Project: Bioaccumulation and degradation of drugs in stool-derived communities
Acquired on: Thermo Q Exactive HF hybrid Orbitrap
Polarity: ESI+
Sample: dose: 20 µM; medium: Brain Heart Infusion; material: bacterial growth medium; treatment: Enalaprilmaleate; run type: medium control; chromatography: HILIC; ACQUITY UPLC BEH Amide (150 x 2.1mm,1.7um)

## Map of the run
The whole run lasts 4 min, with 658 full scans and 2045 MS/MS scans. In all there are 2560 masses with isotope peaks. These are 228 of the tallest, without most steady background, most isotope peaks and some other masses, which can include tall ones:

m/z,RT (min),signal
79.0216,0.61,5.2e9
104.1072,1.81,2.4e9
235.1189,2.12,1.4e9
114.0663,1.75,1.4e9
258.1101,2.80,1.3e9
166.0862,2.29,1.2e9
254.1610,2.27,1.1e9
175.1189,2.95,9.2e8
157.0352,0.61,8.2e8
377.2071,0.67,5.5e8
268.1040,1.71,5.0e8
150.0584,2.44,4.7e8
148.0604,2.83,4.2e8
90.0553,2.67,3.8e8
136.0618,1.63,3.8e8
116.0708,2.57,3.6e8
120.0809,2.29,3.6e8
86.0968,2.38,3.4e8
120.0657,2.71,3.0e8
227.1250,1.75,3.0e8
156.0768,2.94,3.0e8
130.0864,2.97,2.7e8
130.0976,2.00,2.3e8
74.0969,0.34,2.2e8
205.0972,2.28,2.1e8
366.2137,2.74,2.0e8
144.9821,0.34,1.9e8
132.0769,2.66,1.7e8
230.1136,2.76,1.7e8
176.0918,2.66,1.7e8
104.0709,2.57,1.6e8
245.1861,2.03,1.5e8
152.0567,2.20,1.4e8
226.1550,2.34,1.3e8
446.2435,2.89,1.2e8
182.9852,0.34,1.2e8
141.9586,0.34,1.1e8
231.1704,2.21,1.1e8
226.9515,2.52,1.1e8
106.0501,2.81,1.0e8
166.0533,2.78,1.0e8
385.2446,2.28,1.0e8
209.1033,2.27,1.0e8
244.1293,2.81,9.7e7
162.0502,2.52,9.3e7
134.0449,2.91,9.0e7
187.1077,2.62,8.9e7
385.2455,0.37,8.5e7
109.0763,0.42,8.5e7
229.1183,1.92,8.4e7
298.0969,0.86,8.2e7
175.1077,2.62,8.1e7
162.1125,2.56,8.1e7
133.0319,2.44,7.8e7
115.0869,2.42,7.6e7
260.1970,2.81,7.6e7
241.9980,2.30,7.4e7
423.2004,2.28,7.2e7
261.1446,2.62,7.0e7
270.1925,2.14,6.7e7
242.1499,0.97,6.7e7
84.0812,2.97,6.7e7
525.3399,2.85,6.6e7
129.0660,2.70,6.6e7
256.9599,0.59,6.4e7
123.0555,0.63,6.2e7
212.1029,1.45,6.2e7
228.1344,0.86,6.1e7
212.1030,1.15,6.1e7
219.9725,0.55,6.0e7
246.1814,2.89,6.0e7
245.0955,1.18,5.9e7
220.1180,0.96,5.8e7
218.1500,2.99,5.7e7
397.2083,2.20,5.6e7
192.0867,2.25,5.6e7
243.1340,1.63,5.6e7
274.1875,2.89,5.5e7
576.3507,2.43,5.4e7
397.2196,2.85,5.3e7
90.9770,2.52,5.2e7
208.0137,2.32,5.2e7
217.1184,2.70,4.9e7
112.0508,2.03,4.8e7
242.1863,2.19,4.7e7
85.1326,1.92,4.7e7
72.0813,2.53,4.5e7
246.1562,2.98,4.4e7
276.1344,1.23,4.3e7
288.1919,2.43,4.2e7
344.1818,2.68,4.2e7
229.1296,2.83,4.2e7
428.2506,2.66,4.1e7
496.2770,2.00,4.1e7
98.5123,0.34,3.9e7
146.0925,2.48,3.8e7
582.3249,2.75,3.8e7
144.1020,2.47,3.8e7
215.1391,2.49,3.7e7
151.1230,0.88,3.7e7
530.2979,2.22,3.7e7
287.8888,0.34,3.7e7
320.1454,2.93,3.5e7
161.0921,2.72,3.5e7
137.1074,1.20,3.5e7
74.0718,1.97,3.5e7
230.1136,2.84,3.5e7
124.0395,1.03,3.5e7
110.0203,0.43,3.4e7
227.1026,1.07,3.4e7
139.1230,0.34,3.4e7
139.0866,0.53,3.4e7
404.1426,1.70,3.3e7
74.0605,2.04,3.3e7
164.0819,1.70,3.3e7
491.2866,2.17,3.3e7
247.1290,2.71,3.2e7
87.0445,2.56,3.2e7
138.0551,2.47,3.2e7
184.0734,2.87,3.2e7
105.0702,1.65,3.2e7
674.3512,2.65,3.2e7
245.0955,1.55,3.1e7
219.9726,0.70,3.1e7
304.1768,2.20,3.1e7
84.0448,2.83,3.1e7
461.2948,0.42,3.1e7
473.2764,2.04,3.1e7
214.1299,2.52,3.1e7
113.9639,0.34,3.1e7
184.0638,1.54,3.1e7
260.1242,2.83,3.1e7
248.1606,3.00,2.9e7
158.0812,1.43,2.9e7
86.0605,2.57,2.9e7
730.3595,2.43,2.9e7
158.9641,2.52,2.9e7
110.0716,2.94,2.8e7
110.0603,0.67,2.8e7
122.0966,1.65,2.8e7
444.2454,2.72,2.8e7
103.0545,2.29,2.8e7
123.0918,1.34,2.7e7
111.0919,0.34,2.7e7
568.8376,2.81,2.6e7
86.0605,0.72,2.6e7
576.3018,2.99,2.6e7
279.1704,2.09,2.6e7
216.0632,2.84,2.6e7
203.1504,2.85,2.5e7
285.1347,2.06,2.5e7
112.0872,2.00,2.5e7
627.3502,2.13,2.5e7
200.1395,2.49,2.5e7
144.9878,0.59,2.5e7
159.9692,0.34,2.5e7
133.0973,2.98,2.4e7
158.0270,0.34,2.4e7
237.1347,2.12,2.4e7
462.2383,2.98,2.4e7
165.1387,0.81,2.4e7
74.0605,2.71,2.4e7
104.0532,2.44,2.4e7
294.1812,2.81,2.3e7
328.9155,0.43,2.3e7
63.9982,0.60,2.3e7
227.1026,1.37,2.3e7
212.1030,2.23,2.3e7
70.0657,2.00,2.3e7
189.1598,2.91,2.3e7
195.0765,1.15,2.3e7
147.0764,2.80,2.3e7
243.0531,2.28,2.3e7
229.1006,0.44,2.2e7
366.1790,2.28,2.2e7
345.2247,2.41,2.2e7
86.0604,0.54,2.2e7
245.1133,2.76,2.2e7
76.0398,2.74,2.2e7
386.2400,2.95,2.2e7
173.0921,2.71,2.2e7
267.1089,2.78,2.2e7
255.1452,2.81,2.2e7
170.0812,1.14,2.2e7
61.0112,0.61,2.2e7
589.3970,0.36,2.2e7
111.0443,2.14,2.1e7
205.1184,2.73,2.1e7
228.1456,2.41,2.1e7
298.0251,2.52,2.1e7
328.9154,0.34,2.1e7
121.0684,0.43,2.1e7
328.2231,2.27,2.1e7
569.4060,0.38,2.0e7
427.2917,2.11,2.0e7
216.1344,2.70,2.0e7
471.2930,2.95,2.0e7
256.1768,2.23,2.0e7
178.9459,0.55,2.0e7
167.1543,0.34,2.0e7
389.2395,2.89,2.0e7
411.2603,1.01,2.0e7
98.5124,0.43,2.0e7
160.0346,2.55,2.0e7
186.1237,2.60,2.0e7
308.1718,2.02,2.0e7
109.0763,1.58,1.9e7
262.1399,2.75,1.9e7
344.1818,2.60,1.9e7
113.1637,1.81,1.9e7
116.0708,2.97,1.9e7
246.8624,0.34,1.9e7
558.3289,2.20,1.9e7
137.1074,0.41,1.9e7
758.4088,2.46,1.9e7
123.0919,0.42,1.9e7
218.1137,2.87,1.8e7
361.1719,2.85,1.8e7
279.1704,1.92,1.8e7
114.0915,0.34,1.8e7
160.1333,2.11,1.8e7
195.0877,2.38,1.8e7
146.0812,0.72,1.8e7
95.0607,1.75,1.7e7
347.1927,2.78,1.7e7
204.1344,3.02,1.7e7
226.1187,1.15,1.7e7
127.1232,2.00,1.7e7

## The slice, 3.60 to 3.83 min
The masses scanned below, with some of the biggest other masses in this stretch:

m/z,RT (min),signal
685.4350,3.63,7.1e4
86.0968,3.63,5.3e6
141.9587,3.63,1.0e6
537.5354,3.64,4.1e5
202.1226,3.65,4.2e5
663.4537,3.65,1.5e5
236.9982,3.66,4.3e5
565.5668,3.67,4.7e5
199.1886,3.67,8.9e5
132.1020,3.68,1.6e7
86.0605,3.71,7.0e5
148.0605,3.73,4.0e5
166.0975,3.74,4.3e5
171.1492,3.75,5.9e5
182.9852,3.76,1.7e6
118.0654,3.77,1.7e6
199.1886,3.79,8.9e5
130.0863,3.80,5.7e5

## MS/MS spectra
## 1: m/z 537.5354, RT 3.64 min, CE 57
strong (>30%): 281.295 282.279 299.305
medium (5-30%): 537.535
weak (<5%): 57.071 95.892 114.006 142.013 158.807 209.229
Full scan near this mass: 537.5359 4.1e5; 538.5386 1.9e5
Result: Likely N-[2-(hexadecanoylamino)ethyl]hexadecanamide, CCCCCCCCCCCCCCCC(=O)NCCNC(=O)CCCCCCCCCCCCCCC or a close isomer (C34H68N2O2, [M+H]+). Confidence 0.72.
Peak assignments:
- 57.071: C4H9+
- 282.279: C18H36NO+
- 537.535: precursor

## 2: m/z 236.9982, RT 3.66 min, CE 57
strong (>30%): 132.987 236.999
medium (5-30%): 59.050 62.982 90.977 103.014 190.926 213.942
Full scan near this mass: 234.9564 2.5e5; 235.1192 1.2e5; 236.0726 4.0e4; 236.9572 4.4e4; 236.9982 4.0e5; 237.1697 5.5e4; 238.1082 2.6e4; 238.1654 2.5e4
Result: Reads as inorganic or metal-containing ion. Confidence 0.80.

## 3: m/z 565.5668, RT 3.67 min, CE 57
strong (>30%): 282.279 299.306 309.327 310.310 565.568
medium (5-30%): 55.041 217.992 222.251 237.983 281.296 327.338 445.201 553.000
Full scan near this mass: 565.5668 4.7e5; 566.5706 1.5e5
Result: Likely N-[2-(hexadecanoylamino)ethyl]octadecanamide, CCCCCCCCCCCCCCCCCC(=O)NCCNC(=O)CCCCCCCCCCCCCCC or a close isomer (C36H72N2O2, [M+H]+). Confidence 0.73. Likely class: Fatty Acyls.
Peak assignments:
- 281.296: C18H37N2+
- 282.279: C18H36NO+
- 299.306: C18H39N2O+
- 309.327: C20H41N2+
- 310.310: C20H40NO+
- 327.338: C20H43N2O+
- 565.568: precursor

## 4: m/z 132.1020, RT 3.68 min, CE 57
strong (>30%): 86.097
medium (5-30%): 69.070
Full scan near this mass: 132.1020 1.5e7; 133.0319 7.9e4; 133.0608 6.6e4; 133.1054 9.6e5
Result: Likely formula C6H13NO2 ([M+H]+, ion C6H14NO2+). Confidence 0.77.
Peak assignments:
- 69.070: C5H9+
- 86.097: C5H12N+

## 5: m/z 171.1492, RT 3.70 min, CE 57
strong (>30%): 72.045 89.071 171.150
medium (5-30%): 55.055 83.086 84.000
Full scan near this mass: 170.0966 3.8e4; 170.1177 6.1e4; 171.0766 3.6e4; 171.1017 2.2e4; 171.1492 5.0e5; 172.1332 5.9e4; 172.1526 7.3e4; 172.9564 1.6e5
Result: [M+H]+ of C9H18N2O; best candidate, uncertain: 3-Cyclohexyl-1,1-dimethylurea, CN(C)C(=O)NC1CCCCC1. Confidence 0.52.
Structure candidates for C9H18N2O [M+H]+, most likely first:
- 52% 3-Cyclohexyl-1,1-dimethylurea, CN(C)C(=O)NC1CCCCC1
- 48% not listed
Peak assignments:
- 55.055: C4H7+
- 72.045: C3H6NO+
- 83.086: C6H11+
- 89.071: C3H9N2O+
- 171.150: precursor

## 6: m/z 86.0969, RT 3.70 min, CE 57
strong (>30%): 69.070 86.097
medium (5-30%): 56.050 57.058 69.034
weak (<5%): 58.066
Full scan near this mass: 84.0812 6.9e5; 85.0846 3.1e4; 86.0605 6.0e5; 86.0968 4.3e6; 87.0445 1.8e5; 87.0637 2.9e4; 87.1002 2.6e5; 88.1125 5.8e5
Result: Likely formula C5H11N ([M+H]+, ion C5H12N+). Confidence 0.86.
Structure candidates for C5H11N [M+H]+, most likely first:
- 39% Piperidine, C1CCNCC1
- 10% 3-methylbutan-1-imine, CC(C)CC=N
- 4% 2-methylbutan-1-imine, CCC(C)C=N
- 47% not listed
Peak assignments:
- 56.050: C3H6N+
- 58.066: C3H8N+
- 69.070: C5H9+
- 86.097: precursor

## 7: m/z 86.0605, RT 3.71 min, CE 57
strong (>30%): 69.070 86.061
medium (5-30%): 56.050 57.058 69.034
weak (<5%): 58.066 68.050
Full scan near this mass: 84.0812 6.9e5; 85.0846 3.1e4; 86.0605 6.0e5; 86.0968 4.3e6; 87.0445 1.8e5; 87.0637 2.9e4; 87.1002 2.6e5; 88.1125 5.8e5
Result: Likely formula C4H7NO ([M+H]+, ion C4H8NO+). Confidence 0.95. The spectrum may be mixed.
Structure candidates, most likely first:
- 12% 2-Pyrrolidinone, OC1=NCCC1 as [M+H]+
- 4% gamma-Aminobutyric acid, NCCCC(=O)O as [M+H-H2O]+
- 84% not listed
Peak assignments:
- 56.050: C3H6N+
- 58.066: C3H8N+
- 68.050: C4H6N+
- 69.034: C4H5O+
- 86.061: precursor

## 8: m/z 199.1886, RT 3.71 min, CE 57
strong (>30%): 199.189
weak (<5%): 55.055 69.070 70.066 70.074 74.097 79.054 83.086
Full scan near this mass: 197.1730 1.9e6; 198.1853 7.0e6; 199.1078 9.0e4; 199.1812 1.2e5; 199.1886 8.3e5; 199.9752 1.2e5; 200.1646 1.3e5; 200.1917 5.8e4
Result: [M+H]+ of C12H23NO, probably Azacyclotridecan-2-one, O=C1CCCCCCCCCCCN1. What was isolated is the M+1 isotope of that ion. Confidence 0.72.

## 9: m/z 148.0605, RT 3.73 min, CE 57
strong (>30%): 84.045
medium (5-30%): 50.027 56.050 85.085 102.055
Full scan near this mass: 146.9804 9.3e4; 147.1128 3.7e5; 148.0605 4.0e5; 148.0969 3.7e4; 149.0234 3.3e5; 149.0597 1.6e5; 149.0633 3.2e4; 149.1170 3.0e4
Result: Likely formula C5H9NO4 ([M+H]+, ion C5H10NO4+). Confidence 0.87. Likely class: Carboxylic acids and derivatives.
Structure candidates for C5H9NO4 [M+H]+, most likely first:
- 41% glutamic acid, NC(CCC(=O)O)C(=O)O
- 3% 4-Hydroxyglutamate semialdehyde, NC(CC(O)C=O)C(=O)O
- 56% not listed
Peak assignments:
- 56.050: C3H6N+
- 84.045: C4H6NO+
- 102.055: C4H8NO2+

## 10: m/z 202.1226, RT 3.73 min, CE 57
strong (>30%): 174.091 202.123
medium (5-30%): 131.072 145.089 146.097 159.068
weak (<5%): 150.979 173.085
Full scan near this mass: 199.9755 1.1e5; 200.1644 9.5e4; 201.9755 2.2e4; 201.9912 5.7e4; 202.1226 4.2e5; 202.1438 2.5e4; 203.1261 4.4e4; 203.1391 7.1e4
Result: [M+H]+ of C13H15NO; best candidate, uncertain: 6-ethoxy-2,4-dimethylquinoline, CCOc1ccc2nc(C)cc(C)c2c1. Confidence 0.68. Likely class: Quinolines and derivatives.
Structure candidates for C13H15NO [M+H]+, most likely first:
- 68% 6-ethoxy-2,4-dimethylquinoline, CCOc1ccc2nc(C)cc(C)c2c1
- 32% not listed
Peak assignments:
- 145.089: C10H11N+•
- 146.097: C10H12N+
- 159.068: C10H9NO+•
- 174.091: C11H12NO+
- 202.123: precursor

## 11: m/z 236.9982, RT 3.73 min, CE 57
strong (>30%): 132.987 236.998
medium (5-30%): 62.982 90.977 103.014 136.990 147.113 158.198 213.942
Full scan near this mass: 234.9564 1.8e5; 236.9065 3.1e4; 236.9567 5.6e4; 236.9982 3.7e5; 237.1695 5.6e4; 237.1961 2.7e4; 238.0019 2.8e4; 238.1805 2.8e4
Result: Reads as inorganic or metal-containing ion. Confidence 0.80.

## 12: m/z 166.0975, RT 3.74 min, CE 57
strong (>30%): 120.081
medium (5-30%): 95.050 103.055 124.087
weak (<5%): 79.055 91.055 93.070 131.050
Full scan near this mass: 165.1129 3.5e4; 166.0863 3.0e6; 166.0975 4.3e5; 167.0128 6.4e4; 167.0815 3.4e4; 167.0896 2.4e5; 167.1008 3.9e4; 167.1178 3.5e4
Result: Likely formula C8H11N3O ([M+H]+, ion C8H12N3O+). The spectrum may be mixed.

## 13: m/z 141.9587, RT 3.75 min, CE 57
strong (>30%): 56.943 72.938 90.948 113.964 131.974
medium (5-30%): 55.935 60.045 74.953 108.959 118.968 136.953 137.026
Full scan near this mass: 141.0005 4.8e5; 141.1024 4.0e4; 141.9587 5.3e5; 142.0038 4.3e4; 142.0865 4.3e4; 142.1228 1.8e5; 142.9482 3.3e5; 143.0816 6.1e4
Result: Reads as inorganic or metal-containing ion. Confidence 0.80.

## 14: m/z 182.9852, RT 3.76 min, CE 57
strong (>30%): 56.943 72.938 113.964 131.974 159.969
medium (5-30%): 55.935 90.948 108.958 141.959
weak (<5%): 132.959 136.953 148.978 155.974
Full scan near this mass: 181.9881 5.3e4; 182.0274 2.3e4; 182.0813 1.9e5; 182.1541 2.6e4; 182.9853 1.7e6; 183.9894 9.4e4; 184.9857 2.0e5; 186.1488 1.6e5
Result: Reads as inorganic or metal-containing ion. Confidence 0.80.

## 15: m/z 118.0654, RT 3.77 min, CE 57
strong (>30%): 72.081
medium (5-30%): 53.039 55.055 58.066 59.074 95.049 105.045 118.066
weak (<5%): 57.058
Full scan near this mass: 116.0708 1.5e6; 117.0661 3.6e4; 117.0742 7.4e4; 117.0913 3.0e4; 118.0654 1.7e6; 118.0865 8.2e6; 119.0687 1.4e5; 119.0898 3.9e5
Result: The ion is C8H8N+. Much of the strong signal is not assigned to this ion. The spectrum may be mixed.

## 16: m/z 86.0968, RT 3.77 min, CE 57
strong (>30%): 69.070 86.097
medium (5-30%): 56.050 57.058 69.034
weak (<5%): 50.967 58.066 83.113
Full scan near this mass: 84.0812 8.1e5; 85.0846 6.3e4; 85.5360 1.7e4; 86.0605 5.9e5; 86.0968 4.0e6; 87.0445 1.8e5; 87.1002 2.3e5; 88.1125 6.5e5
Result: Likely formula C5H11N ([M+H]+, ion C5H12N+). Confidence 0.79.
Structure candidates for C5H11N [M+H]+, most likely first:
- 15% pentan-2-imine, CCCC(C)=N
- 10% Piperidine, C1CCNCC1
- 75% not listed
Peak assignments:
- 56.050: C3H6N+
- 58.066: C3H8N+
- 69.070: C5H9+
- 86.097: precursor

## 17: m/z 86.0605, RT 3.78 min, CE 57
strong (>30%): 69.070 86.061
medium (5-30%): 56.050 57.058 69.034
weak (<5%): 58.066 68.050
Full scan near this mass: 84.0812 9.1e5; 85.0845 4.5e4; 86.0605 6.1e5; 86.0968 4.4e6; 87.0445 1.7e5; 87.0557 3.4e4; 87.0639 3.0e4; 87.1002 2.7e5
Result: Likely formula C4H7NO ([M+H]+, ion C4H8NO+). Confidence 0.95. The spectrum may be mixed.
Structure candidates, most likely first:
- 12% 2-Pyrrolidinone, OC1=NCCC1 as [M+H]+
- 4% gamma-Aminobutyric acid, NCCCC(=O)O as [M+H-H2O]+
- 84% not listed
Peak assignments:
- 56.050: C3H6N+
- 58.066: C3H8N+
- 68.050: C4H6N+
- 69.034: C4H5O+
- 86.061: precursor

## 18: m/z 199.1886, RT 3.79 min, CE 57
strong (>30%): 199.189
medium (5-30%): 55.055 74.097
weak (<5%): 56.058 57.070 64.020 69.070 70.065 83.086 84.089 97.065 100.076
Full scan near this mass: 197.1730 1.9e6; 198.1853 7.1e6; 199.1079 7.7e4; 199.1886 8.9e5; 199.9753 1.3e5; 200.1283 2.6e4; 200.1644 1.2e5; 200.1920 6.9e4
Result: [M+H]+ of C12H23NO, probably Azacyclotridecan-2-one, O=C1CCCCCCCCCCCN1. What was isolated is the M+1 isotope of that ion. Confidence 0.72.

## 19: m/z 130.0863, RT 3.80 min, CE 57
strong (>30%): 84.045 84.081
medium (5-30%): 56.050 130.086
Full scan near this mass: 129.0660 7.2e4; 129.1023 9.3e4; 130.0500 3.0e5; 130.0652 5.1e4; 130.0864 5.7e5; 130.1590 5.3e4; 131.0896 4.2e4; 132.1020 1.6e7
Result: [M+H]+ of C6H11NO2; best candidate, uncertain: Pipecolic acid, O=C(O)C1CCCCN1. Confidence 0.70. Likely class: Carboxylic acids and derivatives.
Structure candidates for C6H11NO2 [M+H]+, most likely first:
- 70% Pipecolic acid, O=C(O)C1CCCCN1
- 30% not listed
Peak assignments:
- 56.050: C3H6N+
- 84.045: C4H6NO+
- 84.081: C5H10N+
- 130.086: precursor

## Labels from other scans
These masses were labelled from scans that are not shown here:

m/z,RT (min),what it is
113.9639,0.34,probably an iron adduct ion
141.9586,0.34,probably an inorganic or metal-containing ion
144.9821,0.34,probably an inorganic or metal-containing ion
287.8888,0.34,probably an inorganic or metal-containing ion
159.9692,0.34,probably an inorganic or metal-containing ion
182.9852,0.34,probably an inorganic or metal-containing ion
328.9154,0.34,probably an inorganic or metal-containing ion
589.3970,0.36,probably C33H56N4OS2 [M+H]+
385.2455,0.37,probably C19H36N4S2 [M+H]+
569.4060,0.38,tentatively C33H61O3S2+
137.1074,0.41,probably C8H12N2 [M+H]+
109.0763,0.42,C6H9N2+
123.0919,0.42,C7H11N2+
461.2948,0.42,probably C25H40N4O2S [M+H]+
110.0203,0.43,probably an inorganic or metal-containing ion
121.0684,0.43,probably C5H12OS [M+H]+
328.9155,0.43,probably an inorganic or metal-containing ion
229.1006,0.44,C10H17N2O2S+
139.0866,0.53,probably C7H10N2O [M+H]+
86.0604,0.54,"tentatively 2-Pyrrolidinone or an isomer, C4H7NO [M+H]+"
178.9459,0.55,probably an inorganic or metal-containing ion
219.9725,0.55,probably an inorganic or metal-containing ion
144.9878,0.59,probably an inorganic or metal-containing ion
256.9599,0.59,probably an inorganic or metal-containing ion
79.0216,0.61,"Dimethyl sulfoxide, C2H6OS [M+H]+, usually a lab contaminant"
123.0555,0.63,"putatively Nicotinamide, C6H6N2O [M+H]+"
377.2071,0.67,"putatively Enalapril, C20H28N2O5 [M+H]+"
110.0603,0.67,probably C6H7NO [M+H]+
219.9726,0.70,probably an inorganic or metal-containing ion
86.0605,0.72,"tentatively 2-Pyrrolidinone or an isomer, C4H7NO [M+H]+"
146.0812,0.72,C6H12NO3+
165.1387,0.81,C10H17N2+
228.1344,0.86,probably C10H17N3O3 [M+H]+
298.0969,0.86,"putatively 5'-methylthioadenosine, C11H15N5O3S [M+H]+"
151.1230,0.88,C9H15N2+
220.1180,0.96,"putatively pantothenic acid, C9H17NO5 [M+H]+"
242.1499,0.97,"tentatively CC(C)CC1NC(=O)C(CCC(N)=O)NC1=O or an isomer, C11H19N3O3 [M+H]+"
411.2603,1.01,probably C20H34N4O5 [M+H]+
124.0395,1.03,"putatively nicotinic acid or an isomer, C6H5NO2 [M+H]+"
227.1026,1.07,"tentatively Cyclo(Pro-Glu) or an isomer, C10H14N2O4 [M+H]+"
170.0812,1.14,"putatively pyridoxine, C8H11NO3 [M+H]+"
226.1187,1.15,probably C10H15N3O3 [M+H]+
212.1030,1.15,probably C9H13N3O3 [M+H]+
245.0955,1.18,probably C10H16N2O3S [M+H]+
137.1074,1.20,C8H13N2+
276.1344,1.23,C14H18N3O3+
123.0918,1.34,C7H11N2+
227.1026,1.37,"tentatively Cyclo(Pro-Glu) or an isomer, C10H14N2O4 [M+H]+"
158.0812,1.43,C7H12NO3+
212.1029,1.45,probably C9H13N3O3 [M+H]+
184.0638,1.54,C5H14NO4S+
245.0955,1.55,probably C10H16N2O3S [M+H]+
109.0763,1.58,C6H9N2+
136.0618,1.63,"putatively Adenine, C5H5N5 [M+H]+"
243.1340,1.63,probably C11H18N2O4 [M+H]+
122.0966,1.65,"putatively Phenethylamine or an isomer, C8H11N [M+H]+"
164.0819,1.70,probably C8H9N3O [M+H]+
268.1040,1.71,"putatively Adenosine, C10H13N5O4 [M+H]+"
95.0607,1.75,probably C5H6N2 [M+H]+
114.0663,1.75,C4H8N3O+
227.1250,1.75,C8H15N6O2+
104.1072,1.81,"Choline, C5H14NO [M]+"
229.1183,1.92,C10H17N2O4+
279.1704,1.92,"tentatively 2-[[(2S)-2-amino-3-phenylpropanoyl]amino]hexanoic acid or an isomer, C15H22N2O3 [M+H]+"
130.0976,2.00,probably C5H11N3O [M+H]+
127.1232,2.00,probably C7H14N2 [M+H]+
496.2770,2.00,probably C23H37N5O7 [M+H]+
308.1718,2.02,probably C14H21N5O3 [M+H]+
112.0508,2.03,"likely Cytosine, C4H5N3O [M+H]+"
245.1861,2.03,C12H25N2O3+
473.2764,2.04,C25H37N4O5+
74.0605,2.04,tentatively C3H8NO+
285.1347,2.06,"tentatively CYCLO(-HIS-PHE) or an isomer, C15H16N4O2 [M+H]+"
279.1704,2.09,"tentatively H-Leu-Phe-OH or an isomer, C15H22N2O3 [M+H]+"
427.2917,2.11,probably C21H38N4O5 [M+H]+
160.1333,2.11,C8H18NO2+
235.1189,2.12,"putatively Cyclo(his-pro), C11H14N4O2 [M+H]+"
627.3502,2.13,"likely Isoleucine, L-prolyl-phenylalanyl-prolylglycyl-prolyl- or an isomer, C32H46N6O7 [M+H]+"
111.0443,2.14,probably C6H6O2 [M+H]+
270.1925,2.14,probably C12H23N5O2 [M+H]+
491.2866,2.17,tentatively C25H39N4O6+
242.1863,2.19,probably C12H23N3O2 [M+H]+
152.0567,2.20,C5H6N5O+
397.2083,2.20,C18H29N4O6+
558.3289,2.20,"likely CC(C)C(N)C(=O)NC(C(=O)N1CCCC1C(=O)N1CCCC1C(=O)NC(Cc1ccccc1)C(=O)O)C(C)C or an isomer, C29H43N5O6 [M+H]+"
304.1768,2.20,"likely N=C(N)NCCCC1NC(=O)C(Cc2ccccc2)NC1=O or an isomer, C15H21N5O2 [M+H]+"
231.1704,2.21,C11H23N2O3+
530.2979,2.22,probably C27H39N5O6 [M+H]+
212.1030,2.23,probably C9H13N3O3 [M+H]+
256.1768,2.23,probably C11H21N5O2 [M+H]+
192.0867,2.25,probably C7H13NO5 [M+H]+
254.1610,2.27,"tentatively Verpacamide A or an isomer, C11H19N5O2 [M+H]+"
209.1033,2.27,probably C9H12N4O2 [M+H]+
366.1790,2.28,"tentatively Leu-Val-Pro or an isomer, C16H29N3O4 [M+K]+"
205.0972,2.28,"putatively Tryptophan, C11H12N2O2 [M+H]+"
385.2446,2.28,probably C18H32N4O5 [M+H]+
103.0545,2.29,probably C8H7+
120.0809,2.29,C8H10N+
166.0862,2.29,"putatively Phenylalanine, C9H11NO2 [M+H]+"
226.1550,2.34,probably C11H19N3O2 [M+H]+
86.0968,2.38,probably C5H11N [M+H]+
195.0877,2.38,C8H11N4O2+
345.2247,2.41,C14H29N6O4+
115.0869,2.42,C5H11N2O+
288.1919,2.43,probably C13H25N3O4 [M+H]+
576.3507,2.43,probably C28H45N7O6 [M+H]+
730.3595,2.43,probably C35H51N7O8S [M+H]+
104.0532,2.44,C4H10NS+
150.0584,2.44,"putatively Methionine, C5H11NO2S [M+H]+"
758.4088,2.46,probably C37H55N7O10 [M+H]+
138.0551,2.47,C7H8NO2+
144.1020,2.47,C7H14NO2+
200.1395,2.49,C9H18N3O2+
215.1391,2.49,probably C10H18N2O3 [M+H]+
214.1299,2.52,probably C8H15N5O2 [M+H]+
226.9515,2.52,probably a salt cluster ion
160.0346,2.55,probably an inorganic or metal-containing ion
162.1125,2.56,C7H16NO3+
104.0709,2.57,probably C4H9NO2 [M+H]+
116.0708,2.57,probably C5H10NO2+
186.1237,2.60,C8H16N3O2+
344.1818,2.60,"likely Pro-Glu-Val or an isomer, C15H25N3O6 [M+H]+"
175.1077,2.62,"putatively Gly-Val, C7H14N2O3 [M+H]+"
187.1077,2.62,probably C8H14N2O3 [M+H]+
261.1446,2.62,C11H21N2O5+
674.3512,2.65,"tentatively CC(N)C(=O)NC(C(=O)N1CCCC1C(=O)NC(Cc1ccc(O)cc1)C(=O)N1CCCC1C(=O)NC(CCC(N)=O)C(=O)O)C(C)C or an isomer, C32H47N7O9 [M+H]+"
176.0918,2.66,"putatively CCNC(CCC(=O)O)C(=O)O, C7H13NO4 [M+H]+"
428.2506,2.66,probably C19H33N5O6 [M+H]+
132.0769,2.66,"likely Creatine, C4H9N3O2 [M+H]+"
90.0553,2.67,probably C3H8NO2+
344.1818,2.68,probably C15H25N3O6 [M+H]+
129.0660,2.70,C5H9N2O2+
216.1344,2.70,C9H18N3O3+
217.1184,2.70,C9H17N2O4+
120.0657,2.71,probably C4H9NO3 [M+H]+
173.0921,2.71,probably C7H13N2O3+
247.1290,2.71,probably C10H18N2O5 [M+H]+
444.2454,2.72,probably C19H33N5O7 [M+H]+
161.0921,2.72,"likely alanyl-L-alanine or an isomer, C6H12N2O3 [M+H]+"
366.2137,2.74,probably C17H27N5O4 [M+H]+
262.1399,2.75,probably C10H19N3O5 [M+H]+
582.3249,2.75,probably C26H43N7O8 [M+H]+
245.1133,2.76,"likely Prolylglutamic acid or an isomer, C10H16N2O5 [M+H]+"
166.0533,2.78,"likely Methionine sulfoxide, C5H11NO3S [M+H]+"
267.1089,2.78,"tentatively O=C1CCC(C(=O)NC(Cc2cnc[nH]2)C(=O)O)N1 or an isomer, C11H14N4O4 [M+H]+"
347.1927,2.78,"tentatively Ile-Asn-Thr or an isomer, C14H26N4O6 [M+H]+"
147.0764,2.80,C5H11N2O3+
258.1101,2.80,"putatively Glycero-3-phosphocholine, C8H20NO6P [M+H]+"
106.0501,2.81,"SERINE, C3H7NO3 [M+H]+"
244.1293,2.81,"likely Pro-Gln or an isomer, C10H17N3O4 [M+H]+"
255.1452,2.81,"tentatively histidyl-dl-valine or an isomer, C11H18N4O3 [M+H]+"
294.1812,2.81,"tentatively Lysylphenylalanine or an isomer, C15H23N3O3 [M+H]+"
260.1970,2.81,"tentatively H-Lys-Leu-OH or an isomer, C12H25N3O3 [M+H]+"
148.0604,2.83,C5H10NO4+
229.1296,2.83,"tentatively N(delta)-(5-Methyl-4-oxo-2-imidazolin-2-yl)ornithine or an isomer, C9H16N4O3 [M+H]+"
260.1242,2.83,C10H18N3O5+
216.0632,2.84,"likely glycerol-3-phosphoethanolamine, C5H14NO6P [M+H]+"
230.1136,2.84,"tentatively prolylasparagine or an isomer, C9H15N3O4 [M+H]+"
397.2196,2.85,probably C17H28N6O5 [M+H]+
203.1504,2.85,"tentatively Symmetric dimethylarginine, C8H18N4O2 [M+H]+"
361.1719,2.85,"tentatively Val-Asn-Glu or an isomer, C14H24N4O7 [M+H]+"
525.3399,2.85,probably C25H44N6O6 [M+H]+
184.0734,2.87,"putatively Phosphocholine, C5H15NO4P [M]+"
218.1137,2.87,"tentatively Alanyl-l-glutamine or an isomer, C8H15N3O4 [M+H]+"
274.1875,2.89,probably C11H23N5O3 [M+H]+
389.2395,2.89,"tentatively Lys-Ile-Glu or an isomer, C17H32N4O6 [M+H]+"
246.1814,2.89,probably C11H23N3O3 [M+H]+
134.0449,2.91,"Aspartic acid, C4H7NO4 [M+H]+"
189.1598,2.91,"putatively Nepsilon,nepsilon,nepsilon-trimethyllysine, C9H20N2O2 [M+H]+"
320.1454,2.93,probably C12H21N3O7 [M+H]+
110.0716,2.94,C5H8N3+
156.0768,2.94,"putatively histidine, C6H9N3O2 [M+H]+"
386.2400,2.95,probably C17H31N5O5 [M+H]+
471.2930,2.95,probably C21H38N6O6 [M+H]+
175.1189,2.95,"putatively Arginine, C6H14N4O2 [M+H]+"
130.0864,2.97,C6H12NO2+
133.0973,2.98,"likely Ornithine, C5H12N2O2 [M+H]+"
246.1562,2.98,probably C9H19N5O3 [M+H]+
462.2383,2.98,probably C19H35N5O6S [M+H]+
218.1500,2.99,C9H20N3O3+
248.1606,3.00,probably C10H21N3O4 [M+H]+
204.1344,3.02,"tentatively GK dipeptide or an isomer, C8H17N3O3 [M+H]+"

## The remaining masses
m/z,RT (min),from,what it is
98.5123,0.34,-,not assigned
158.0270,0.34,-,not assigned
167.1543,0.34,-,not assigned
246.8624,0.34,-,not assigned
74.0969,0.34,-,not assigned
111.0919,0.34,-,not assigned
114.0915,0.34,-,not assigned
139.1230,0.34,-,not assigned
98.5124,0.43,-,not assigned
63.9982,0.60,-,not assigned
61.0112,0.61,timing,"probably [M+H-H2O]+ of the molecule that gives 79.0216 (Dimethyl sulfoxide), usually a lab contaminant"
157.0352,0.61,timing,"probably [2M+H]+ of the molecule that gives 79.0216 (Dimethyl sulfoxide), usually a lab contaminant"
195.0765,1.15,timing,probably [M+H-NH3]+ of the molecule that gives 212.1030 (C9H13N3O3)
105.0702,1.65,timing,probably [M+H-NH3]+ of the molecule that gives 122.0966 (putatively Phenethylamine or an isomer)
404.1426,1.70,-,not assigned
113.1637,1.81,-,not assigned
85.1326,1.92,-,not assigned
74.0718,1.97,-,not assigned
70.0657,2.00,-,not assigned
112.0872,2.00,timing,probably [M+H-H2O]+ of the molecule that gives 130.0976 (C5H11N3O)
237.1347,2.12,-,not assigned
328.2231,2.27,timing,probably [M+H]+ of the molecule that gives 366.1790 (tentatively Leu-Val-Pro or an isomer)
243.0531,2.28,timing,probably [M+K]+ of the molecule that gives 205.0972 (putatively Tryptophan)
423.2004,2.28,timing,probably [M+K]+ of the molecule that gives 385.2446 (C18H32N4O5)
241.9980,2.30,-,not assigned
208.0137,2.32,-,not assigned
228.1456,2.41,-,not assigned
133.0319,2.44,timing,probably [M+H-NH3]+ of the molecule that gives 150.0584 (putatively Methionine)
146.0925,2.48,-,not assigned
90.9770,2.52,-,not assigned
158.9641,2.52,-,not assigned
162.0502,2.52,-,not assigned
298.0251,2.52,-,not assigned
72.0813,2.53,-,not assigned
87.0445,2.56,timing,probably [M+H-NH3]+ of the molecule that gives 104.0709 (C4H9NO2)
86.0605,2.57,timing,probably [M+H-H2O]+ of the molecule that gives 104.0709 (C4H9NO2)
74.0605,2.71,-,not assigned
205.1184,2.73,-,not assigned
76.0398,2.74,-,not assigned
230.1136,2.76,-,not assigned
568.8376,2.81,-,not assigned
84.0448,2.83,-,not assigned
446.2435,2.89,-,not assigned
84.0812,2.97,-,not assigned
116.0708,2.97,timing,probably [M+H-NH3]+ of the molecule that gives 133.0973 (likely Ornithine)
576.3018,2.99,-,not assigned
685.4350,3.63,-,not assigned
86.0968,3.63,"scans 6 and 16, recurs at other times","probably C5H11N [M+H]+ (perhaps background, or a peak's tail)"
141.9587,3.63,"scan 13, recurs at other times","probably an inorganic or metal-containing ion (perhaps background, or a peak's tail)"
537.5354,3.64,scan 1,"likely N-[2-(hexadecanoylamino)ethyl]hexadecanamide or an isomer, C34H68N2O2 [M+H]+, usually a lab contaminant"
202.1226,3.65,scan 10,"tentatively 6-ethoxy-2,4-dimethylquinoline, C13H15NO [M+H]+"
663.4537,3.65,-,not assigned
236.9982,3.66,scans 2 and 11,probably an inorganic or metal-containing ion
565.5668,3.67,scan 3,"likely N-[2-(hexadecanoylamino)ethyl]octadecanamide or an isomer, C36H72N2O2 [M+H]+, usually a lab contaminant"
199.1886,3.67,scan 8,perhaps an isotope peak of C12H24NO+
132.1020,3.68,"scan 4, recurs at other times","probably C6H13NO2 [M+H]+ (perhaps background, or a peak's tail)"
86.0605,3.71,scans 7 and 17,probably C4H7NO [M+H]+ (the spectrum may be mixed)
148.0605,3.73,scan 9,probably C5H9NO4 [M+H]+
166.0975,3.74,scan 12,probably C8H11N3O [M+H]+ (the spectrum may be mixed)
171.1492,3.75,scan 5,"tentatively 3-Cyclohexyl-1,1-dimethylurea, C9H18N2O [M+H]+"
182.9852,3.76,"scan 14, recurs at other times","probably an inorganic or metal-containing ion (perhaps background, or a peak's tail)"
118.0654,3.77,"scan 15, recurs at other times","probably C8H8N+ (the spectrum may be mixed) (perhaps background, or a peak's tail)"
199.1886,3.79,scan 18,perhaps an isotope peak of C12H24NO+
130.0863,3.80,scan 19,"tentatively Pipecolic acid, C6H11NO2 [M+H]+"

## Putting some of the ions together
- At 0.61 min, 3 masses probably come from one molecule, Dimethyl sulfoxide (C2H6OS), usually a lab contaminant: 79.0216 [M+H]+, 61.0112 [M+H-H2O]+ and 157.0352 [2M+H]+.
- At 1.15 min, 2 masses probably come from one molecule, C9H13N3O3: 212.1030 [M+H]+ and 195.0765 [M+H-NH3]+.
- At 1.65 min, 2 masses probably come from one molecule, putatively Phenethylamine or an isomer (C8H11N): 122.0966 [M+H]+ and 105.0702 [M+H-NH3]+.
- At 2.00 min, 2 masses probably come from one molecule, C5H11N3O: 130.0976 [M+H]+ and 112.0872 [M+H-H2O]+.
- At 2.28 min, 2 masses probably come from one molecule, tentatively Leu-Val-Pro or an isomer (C16H29N3O4): 366.1790 [M+K]+ and 328.2231 [M+H]+.
- At 2.28 min, 2 masses probably come from one molecule, putatively Tryptophan (C11H12N2O2): 205.0972 [M+H]+ and 243.0531 [M+K]+.
- At 2.28 min, 2 masses probably come from one molecule, C18H32N4O5: 385.2446 [M+H]+ and 423.2004 [M+K]+.
- At 2.44 min, 2 masses probably come from one molecule, putatively Methionine (C5H11NO2S): 150.0584 [M+H]+ and 133.0319 [M+H-NH3]+.
- At 2.57 min, 3 masses probably come from one molecule, C4H9NO2: 104.0709 [M+H]+, 86.0605 [M+H-H2O]+ and 87.0445 [M+H-NH3]+.
- At 2.98 min, 2 masses probably come from one molecule, likely Ornithine (C5H12N2O2): 133.0973 [M+H]+ and 116.0708 [M+H-NH3]+.